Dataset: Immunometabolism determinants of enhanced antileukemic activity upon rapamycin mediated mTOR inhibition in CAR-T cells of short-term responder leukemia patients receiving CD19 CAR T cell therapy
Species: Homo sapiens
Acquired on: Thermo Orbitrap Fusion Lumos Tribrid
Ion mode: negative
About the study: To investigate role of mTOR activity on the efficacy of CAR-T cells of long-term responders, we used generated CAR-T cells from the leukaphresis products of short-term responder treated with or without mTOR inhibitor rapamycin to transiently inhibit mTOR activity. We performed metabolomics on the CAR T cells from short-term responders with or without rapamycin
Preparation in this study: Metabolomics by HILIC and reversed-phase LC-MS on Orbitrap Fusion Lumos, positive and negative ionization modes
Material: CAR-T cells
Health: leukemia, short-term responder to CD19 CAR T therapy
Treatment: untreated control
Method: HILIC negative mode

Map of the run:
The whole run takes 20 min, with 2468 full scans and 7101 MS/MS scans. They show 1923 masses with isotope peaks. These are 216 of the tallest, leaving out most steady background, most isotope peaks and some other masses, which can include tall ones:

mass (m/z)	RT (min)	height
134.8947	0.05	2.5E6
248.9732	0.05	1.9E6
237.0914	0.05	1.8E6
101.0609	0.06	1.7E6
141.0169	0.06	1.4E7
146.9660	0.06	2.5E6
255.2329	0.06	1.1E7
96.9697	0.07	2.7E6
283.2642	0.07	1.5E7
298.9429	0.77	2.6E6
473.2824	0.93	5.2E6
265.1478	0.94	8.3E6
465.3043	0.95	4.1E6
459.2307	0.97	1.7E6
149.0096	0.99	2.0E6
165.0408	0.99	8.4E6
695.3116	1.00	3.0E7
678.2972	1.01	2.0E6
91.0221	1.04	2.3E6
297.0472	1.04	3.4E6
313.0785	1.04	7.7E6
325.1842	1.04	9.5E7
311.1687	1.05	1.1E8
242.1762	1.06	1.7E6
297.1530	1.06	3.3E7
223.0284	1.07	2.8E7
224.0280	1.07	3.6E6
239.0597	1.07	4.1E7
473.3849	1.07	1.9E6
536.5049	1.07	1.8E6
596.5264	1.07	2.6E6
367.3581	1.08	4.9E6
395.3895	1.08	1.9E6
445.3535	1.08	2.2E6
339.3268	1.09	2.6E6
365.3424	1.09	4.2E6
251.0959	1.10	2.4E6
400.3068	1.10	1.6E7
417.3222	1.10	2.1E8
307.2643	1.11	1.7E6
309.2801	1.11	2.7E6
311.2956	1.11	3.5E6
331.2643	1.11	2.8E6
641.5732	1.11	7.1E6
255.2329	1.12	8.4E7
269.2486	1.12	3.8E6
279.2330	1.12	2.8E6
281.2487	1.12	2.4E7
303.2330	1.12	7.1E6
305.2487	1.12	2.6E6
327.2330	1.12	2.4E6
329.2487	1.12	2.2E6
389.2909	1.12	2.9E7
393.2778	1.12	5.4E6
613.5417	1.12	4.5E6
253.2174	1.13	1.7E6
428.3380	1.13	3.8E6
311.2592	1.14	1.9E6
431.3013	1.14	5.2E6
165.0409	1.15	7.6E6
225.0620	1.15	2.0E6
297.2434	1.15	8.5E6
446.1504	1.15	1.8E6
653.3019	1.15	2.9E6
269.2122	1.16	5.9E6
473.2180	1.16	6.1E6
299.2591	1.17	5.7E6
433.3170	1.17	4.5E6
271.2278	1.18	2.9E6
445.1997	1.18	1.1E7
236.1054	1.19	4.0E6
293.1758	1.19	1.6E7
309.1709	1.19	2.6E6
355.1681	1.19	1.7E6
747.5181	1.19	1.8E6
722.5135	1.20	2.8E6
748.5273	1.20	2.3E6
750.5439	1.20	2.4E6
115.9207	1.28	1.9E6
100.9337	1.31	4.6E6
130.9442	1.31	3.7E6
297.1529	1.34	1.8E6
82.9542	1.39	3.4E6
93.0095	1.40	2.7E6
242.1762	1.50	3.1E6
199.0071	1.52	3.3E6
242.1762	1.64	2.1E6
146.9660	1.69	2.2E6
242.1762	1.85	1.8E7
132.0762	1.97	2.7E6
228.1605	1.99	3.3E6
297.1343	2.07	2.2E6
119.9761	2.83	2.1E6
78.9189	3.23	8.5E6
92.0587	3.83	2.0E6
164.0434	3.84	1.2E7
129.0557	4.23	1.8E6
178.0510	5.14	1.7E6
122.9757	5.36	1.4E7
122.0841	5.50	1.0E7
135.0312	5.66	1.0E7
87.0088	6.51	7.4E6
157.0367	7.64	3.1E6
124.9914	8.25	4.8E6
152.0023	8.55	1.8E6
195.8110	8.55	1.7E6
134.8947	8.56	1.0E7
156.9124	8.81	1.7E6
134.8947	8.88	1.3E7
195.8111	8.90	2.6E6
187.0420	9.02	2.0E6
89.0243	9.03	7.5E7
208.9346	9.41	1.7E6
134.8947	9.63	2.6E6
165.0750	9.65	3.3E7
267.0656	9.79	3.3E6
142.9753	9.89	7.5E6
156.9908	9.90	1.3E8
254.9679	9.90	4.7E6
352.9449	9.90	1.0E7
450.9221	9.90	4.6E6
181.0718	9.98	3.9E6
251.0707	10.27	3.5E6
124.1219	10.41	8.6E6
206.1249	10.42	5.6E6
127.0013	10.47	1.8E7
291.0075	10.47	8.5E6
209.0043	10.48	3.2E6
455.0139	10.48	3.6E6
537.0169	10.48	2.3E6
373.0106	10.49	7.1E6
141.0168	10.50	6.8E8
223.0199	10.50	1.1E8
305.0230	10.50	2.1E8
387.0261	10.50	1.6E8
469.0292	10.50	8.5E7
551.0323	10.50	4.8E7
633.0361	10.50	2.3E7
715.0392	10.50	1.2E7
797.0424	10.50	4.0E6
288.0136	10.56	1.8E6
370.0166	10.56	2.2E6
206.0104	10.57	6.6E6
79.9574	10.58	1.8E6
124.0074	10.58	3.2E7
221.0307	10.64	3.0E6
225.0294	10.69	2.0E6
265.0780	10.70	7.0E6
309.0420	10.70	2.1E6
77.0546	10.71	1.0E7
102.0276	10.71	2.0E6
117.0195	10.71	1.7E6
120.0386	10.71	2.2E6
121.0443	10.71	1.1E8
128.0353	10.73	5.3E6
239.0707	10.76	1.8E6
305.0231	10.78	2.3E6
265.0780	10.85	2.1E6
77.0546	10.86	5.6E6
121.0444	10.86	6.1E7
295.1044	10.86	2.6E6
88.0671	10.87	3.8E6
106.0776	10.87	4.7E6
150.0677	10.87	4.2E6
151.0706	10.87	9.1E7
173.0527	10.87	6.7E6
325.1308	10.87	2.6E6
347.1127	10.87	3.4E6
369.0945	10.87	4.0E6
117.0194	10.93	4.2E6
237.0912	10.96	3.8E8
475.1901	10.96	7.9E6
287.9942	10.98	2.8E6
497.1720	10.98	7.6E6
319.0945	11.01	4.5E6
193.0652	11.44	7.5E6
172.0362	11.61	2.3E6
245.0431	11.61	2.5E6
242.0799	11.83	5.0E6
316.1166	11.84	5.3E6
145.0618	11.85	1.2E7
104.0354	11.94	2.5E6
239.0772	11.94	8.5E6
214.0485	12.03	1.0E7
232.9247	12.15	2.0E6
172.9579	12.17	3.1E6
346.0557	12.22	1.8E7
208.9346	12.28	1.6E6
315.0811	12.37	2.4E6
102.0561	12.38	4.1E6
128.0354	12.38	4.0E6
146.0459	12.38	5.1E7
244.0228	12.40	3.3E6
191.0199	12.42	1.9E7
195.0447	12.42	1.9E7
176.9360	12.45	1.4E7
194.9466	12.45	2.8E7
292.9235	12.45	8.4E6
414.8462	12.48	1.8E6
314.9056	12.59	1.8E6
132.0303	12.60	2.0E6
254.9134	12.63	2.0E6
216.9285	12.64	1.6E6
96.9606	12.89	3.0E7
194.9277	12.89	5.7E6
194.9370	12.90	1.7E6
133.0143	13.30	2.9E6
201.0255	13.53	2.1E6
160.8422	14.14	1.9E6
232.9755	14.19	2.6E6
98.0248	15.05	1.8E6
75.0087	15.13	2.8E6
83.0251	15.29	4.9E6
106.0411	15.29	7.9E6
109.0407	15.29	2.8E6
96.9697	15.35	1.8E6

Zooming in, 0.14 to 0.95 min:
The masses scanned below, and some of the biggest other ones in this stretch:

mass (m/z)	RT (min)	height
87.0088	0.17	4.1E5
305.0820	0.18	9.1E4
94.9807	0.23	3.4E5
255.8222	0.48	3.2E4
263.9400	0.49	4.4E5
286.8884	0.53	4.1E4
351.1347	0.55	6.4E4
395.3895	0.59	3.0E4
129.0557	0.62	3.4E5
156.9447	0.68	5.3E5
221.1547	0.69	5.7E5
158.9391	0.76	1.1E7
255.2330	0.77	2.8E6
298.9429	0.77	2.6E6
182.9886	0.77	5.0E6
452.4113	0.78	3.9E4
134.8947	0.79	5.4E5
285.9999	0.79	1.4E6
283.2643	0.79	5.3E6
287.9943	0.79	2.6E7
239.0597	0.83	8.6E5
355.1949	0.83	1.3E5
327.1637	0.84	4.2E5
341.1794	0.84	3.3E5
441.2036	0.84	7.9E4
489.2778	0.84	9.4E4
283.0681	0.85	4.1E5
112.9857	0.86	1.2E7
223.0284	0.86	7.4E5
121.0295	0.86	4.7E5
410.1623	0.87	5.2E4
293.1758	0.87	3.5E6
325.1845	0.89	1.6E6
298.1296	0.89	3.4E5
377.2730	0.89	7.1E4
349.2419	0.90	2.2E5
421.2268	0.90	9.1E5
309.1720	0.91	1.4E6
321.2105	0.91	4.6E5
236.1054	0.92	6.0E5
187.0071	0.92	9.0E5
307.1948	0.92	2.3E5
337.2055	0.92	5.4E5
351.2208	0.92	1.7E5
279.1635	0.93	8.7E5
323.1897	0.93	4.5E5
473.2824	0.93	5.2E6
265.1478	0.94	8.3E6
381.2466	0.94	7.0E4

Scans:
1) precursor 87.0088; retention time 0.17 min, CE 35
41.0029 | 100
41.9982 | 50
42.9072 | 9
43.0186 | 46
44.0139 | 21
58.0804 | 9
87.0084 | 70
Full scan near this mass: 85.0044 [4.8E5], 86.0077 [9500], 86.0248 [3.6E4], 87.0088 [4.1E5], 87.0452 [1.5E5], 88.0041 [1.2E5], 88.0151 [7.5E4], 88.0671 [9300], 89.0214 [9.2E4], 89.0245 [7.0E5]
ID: Neutral losses: CO2 to 43.0186, CH2O2 to 41.0029. By mass alone: 43.0186 C2H3O-, 41.0029 C2HO-.

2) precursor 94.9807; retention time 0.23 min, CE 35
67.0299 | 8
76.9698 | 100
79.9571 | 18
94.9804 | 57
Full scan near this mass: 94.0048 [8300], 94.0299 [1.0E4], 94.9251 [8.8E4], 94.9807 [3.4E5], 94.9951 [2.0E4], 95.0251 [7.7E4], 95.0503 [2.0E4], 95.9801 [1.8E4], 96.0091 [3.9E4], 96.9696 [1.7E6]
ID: Reads as inorganic or metal-containing ion. Confidence 0.80.

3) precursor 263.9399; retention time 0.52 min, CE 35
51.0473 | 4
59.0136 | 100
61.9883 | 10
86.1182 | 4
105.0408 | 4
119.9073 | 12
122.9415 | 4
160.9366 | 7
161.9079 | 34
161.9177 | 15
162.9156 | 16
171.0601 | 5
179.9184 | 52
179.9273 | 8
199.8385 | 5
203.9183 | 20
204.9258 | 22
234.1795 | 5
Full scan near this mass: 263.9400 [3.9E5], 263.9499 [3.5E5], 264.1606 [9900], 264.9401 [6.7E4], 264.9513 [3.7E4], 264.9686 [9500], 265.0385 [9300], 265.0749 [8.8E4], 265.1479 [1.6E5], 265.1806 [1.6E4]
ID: Reads as inorganic or metal-containing ion. Confidence 0.80.

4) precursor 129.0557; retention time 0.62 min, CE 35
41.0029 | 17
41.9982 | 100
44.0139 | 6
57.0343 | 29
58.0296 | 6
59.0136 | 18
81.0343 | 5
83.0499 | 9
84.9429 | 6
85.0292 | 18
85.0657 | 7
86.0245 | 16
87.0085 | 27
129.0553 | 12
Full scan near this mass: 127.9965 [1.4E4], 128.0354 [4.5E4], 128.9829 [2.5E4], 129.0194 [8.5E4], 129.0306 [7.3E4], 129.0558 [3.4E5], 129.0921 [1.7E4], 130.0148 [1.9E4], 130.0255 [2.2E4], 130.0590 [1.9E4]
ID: The ion is C6H9O3-.

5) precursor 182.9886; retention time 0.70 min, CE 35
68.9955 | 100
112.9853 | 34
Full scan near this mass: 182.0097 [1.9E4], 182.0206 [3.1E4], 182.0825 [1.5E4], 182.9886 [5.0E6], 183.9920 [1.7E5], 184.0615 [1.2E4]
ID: The ion is C3HF6O2-. This scan alone may not settle the call. Confidence 0.96.
Fragment ions:
  68.9955 CF3-
  112.9853 C2F3O2- (CHF3 lost)

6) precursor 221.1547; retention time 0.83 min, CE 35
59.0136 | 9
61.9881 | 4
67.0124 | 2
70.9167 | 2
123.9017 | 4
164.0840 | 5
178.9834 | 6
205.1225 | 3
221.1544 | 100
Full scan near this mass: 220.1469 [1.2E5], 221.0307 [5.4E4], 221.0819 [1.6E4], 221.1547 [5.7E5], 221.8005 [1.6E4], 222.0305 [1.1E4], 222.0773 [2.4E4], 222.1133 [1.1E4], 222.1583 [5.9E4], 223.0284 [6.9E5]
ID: The ion is C14H21O2-.

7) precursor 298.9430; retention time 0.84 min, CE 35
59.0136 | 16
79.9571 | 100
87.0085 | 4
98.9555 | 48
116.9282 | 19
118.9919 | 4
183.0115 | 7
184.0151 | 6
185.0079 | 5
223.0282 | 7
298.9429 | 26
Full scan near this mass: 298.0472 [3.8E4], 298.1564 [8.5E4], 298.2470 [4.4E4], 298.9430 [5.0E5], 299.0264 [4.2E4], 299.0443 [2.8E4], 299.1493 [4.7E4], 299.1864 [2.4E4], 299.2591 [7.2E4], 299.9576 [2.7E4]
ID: Reads as inorganic or metal-containing ion. Confidence 0.80.

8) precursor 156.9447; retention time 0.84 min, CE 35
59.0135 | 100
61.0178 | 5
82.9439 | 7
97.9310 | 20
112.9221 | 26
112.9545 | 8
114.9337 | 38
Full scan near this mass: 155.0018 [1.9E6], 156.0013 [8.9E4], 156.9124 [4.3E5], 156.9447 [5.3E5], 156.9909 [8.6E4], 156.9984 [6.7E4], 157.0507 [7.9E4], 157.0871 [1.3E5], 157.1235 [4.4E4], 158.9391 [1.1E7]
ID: Probably not a sample metabolite as such: nickel adduct ion, NiC5H2NNa-. Confidence 0.86. The spectrum may be mixed.

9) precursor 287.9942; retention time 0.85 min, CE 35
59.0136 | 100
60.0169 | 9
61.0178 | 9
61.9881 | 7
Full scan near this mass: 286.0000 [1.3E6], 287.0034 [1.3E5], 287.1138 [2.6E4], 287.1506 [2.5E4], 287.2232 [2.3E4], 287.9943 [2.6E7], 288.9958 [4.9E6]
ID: By mass alone: 59.0136 C2H3O2-. Ranked ion formulas (unconfirmed): C8H8N3O5P2-, score 0.26.

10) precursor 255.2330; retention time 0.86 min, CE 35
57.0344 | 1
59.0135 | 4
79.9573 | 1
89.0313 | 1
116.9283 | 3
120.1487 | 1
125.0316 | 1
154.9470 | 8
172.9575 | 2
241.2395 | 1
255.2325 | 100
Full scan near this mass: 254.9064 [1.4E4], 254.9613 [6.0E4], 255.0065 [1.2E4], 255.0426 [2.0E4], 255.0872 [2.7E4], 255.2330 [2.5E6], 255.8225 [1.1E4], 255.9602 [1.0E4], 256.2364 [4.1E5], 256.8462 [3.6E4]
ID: Ion C16H31O2-, likely [M-H]- of C16H32O2; structure open.

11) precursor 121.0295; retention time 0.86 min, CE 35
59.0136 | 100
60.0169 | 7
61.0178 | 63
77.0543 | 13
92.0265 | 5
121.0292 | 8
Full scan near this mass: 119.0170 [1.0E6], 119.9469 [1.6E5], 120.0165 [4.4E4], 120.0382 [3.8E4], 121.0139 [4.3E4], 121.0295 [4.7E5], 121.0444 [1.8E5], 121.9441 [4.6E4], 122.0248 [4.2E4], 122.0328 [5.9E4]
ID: Ion C7H5O2-, likely [M-H]- of C7H6O2; structure open.

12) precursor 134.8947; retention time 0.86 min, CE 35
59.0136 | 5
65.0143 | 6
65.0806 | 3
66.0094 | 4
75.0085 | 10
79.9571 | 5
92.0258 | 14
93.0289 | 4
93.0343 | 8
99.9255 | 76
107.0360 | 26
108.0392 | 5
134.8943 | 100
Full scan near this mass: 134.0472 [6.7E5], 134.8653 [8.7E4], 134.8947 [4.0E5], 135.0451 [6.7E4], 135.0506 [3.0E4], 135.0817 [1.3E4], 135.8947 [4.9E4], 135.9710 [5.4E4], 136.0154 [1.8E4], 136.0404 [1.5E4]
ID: No annotation.

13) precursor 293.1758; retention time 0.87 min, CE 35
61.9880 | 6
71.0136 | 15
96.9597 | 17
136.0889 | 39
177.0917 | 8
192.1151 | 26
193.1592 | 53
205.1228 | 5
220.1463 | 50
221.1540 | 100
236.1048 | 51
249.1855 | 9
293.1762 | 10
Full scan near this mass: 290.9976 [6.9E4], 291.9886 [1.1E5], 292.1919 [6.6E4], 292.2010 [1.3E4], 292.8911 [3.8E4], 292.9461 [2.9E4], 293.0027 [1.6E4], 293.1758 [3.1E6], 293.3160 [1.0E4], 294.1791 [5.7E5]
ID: Likely CC(C)(C)C1=CC(O)(CCC(=O)O)C=C(C(C)(C)C)C1=O or a close isomer (C17H26O4, [M-H]-). Confidence 0.83. Class: Prenol lipids.
Fragment ions:
  71.0136 C3H3O2-
  136.0889 C9H12O-•
  177.0917 C11H13O2-
  192.1151 C12H16O2-•
  193.1592 C13H21O-
  205.1228 C13H17O2- (C4H8O2 lost)
  220.1463 C14H20O2-•
  221.1540 C14H21O2- (C3H4O2 lost)
  236.1048 C13H16O4-•
  249.1855 C16H25O2- (CO2 lost)
  293.1762 C17H25O4- (precursor)
Structure candidates for C17H26O4 [M-H]-, most likely first:
  CC(C)(C)C1=CC(O)(CCC(=O)O)C=C(C(C)(C)C)C1=O, p=45%
  other, p=55%

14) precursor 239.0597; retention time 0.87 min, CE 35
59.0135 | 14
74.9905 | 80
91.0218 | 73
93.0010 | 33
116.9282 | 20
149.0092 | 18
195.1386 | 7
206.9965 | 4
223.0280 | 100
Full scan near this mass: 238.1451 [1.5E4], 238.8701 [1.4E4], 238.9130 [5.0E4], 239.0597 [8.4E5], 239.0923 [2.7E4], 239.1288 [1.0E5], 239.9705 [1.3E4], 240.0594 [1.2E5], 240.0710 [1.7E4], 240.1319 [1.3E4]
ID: Neutral losses: C6H10O4 to 93.0010. Ranked ion formulas (unconfirmed): C8H15O6S-, score 0.85. The first would be C8H16O6S as [M-H]-. If C8H15O6S-: fragments: 223.0280 C7H11O6S-, 149.0092 C4H5O6-, 93.0010 C2H5O2S-, 91.0218 C3H7OS-, 74.9905 C2H3OS-, 59.0135 C2H3O2-.

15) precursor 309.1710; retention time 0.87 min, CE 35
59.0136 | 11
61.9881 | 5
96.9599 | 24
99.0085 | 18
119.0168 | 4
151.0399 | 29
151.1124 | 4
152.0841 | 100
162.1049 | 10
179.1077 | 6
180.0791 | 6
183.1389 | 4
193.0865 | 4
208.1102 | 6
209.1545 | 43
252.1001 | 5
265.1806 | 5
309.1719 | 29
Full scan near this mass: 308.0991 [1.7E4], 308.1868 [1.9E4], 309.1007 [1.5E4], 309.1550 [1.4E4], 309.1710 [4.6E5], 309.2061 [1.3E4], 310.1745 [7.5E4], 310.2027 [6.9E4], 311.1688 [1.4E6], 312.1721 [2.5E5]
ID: Ion C17H25O5-, likely [M-H]- of C17H26O5; structure open. Confidence 0.74.
Fragment ions:
  59.0136 C2H3O2-
  99.0085 C4H3O3-
  151.0399 C8H7O3-
  151.1124 C10H15O-
  152.0841 C9H12O2-•
  179.1077 C11H15O2-
  183.1389 C11H19O2-
  193.0865 C11H13O3-
  209.1545 C13H21O2-
  265.1806 C16H25O3- (CO2 lost)
  309.1719 C17H25O5- (precursor)

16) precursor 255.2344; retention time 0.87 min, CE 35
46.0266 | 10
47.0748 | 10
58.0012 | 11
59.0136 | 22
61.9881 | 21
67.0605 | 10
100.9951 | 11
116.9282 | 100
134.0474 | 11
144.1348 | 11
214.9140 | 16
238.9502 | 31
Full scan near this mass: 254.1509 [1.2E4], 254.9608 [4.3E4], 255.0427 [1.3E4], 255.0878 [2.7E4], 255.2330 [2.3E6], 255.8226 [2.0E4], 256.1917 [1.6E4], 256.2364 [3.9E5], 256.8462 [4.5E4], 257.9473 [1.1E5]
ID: By mass alone: 59.0136 C2H3O2-.

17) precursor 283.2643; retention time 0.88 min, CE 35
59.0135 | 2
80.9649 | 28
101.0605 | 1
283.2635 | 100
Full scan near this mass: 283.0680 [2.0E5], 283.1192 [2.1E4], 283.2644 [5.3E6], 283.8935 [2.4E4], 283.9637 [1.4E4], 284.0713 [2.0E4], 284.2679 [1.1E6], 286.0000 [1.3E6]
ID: Tentative composition C18H35O2-.

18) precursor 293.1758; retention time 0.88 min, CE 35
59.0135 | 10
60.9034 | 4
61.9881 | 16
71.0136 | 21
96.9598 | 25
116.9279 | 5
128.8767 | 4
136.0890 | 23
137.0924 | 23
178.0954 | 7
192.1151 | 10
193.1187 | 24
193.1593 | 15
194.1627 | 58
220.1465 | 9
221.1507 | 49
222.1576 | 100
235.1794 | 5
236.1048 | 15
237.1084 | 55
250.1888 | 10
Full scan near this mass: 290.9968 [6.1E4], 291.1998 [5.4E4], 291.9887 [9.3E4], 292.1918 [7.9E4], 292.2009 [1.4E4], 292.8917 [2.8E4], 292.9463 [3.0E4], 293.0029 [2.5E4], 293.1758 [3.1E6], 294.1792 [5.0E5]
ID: Tentative composition C17H25O4-. Much of the strong signal is not assigned to this ion.

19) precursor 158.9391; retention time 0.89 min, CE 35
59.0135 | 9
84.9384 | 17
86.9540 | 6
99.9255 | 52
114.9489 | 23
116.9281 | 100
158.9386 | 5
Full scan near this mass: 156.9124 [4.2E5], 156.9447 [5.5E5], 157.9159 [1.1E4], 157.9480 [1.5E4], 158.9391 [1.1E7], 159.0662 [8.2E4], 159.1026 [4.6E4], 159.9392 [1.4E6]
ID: Reads as inorganic or metal-containing ion. Confidence 0.80.

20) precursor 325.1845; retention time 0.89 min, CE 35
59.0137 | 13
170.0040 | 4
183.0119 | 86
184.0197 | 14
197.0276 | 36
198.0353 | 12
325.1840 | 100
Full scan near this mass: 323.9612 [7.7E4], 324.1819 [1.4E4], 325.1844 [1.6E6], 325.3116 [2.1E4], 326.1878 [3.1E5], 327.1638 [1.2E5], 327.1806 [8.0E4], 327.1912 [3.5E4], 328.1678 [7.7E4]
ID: Tentatively 4-dodecan-6-ylbenzenesulfonic acid, CCCCCCC(CCCCC)c1ccc(S(=O)(=O)O)cc1 or a related isomer (C18H30O3S, [M-H]-). Confidence 0.52. Class: Benzene and substituted derivatives.
Fragment ions:
  59.0137 C2H3O2-
  183.0119 C8H7O3S-
  184.0197 C8H8O3S-•
  197.0276 C9H9O3S-
  198.0353 C9H10O3S-•
  325.1840 C18H29O3S- (precursor)

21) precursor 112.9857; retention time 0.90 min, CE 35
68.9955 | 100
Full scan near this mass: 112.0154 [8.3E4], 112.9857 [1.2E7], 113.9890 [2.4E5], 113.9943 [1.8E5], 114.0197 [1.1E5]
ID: Tentatively Trifluoroacetic acid, O=C(O)C(F)(F)F or a related isomer (C2HF3O2, [M-H]-). Confidence 0.52. Class: Carboxylic acids and derivatives.
Fragment ions:
  68.9955 CF3- (CO2 lost)
Structure candidates for C2HF3O2 [M-H]-, most likely first:
  Trifluoroacetic acid, O=C(O)C(F)(F)F, p=49%
  other, p=51%

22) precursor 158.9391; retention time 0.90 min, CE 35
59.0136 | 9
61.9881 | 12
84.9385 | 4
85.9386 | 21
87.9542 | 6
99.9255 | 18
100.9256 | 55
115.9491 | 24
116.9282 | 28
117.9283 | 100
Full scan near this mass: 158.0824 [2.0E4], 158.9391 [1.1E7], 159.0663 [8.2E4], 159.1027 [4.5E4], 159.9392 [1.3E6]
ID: Reads as inorganic or metal-containing ion. Confidence 0.80.

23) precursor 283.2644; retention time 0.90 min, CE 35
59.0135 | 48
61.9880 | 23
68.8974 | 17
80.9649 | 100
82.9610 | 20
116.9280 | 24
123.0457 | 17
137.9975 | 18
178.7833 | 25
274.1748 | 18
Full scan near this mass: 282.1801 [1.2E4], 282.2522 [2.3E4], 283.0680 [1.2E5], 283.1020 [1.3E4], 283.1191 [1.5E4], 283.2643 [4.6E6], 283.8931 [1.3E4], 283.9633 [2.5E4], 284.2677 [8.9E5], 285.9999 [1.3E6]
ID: Tentative composition C18H35O2-. Much of the strong signal is not assigned to this ion.

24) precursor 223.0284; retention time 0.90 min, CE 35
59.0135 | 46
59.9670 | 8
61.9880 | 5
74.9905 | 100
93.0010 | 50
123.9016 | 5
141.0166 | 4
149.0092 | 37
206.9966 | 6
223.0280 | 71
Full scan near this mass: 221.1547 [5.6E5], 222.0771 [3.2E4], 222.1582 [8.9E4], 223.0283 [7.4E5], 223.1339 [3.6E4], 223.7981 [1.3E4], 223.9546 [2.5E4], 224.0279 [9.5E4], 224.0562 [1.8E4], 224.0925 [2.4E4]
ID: Ranked ion formulas (unconfirmed): C7H11O6S-, score 0.87. The first would be C7H12O6S as [M-H]-. If C7H11O6S-: assigned product ions: 206.9966 C6H7O6S-, 149.0092 C4H5O6-, 93.0010 C2H5O2S-, 74.9905 C2H3OS-, 59.0135 C2H3O2-.

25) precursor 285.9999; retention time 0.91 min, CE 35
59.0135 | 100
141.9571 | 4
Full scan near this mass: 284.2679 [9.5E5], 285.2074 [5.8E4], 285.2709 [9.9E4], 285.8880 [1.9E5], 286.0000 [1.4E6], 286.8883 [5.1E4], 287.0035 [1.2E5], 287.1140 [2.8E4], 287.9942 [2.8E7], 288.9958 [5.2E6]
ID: By mass alone: 59.0135 C2H3O2-. Ranked ion formulas (unconfirmed): C11H6F2NO4S-, score 0.18.

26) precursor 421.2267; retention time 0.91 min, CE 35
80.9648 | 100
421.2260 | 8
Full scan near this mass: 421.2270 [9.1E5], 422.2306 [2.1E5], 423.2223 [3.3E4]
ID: Ion C20H37O7S-, likely [M-H]- of C20H38O7S; structure open. Confidence 0.89. Class: Fatty Acyls.
Fragment ions:
  80.9648 HO3S-
  421.2260 C20H37O7S- (precursor)
Structure candidates for C20H38O7S [M-H]-, most likely first:
  Docusate, CCCCC(CC)COC(=O)CC(C(=O)OCC(CC)CCCC)S(=O)(=O)O, p=21%
  1,4-dioctoxy-1,4-dioxobutane-2-sulfonic acid, CCCCCCCCOC(=O)CC(C(=O)OCCCCCCCC)S(=O)(=O)O, p=6%
  other, p=73%

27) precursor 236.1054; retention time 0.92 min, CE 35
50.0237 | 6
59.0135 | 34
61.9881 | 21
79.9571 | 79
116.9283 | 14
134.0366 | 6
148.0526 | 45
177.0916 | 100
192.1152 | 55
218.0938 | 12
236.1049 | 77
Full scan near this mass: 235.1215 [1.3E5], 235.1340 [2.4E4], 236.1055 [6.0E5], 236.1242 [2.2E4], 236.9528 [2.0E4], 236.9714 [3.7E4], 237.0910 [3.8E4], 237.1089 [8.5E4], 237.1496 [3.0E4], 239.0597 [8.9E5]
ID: Neutral losses: H2O to 218.0938, CO2 to 192.1152. By mass alone: 59.0135 C2H3O2-.

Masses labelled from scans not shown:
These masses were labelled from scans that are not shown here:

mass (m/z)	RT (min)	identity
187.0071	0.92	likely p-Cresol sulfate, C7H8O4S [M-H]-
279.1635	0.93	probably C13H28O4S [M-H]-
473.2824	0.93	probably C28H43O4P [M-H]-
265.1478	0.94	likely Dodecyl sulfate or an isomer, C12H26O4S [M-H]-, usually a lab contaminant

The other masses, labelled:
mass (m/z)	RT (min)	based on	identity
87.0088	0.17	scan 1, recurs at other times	unassigned (perhaps background, or a peak's tail)
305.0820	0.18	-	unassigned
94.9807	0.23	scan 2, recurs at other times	probably an inorganic or metal-containing ion (perhaps background, or a peak's tail)
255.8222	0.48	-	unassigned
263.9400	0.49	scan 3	probably an inorganic or metal-containing ion
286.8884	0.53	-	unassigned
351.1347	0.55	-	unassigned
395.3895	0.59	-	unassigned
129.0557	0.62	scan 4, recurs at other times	probably C6H9O3- (perhaps background, or a peak's tail)
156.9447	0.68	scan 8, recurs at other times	probably a nickel adduct ion (perhaps background, or a peak's tail)
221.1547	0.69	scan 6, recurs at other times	probably C14H21O2- (perhaps background, or a peak's tail)
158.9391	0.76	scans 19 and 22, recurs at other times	probably an inorganic or metal-containing ion (perhaps background, or a peak's tail)
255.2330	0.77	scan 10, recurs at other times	probably C16H32O2 [M-H]- (perhaps background, or a peak's tail)
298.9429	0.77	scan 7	probably an inorganic or metal-containing ion
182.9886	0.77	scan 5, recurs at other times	probably C3HF6O2- (perhaps background, or a peak's tail)
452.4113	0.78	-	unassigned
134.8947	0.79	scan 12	unassigned
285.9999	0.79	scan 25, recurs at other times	unassigned (perhaps background, or a peak's tail)
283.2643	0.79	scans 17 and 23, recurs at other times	tentatively C18H35O2- (perhaps background, or a peak's tail)
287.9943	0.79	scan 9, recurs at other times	unassigned (perhaps background, or a peak's tail)
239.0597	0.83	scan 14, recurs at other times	unassigned (perhaps background, or a peak's tail)
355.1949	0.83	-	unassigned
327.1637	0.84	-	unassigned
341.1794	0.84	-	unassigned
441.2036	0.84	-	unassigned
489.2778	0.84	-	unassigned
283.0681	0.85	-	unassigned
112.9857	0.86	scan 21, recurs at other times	tentatively Trifluoroacetic acid or an isomer, C2HF3O2 [M-H]-, usually a lab contaminant (perhaps background, or a peak's tail)
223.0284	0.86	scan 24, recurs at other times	unassigned (perhaps background, or a peak's tail)
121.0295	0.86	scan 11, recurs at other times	probably C7H6O2 [M-H]- (perhaps background, or a peak's tail)
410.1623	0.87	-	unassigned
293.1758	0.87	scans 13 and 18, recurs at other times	likely CC(C)(C)C1=CC(O)(CCC(=O)O)C=C(C(C)(C)C)C1=O or an isomer, C17H26O4 [M-H]-, usually a lab contaminant (perhaps background, or a peak's tail)
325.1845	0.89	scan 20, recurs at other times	tentatively 4-dodecan-6-ylbenzenesulfonic acid or an isomer, C18H30O3S [M-H]-, usually a lab contaminant (perhaps background, or a peak's tail)
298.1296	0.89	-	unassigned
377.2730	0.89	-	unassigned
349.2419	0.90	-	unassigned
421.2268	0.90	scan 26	probably C20H38O7S [M-H]-
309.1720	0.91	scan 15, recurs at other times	probably C17H26O5 [M-H]- (perhaps background, or a peak's tail)
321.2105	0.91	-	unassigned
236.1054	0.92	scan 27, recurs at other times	unassigned (perhaps background, or a peak's tail)
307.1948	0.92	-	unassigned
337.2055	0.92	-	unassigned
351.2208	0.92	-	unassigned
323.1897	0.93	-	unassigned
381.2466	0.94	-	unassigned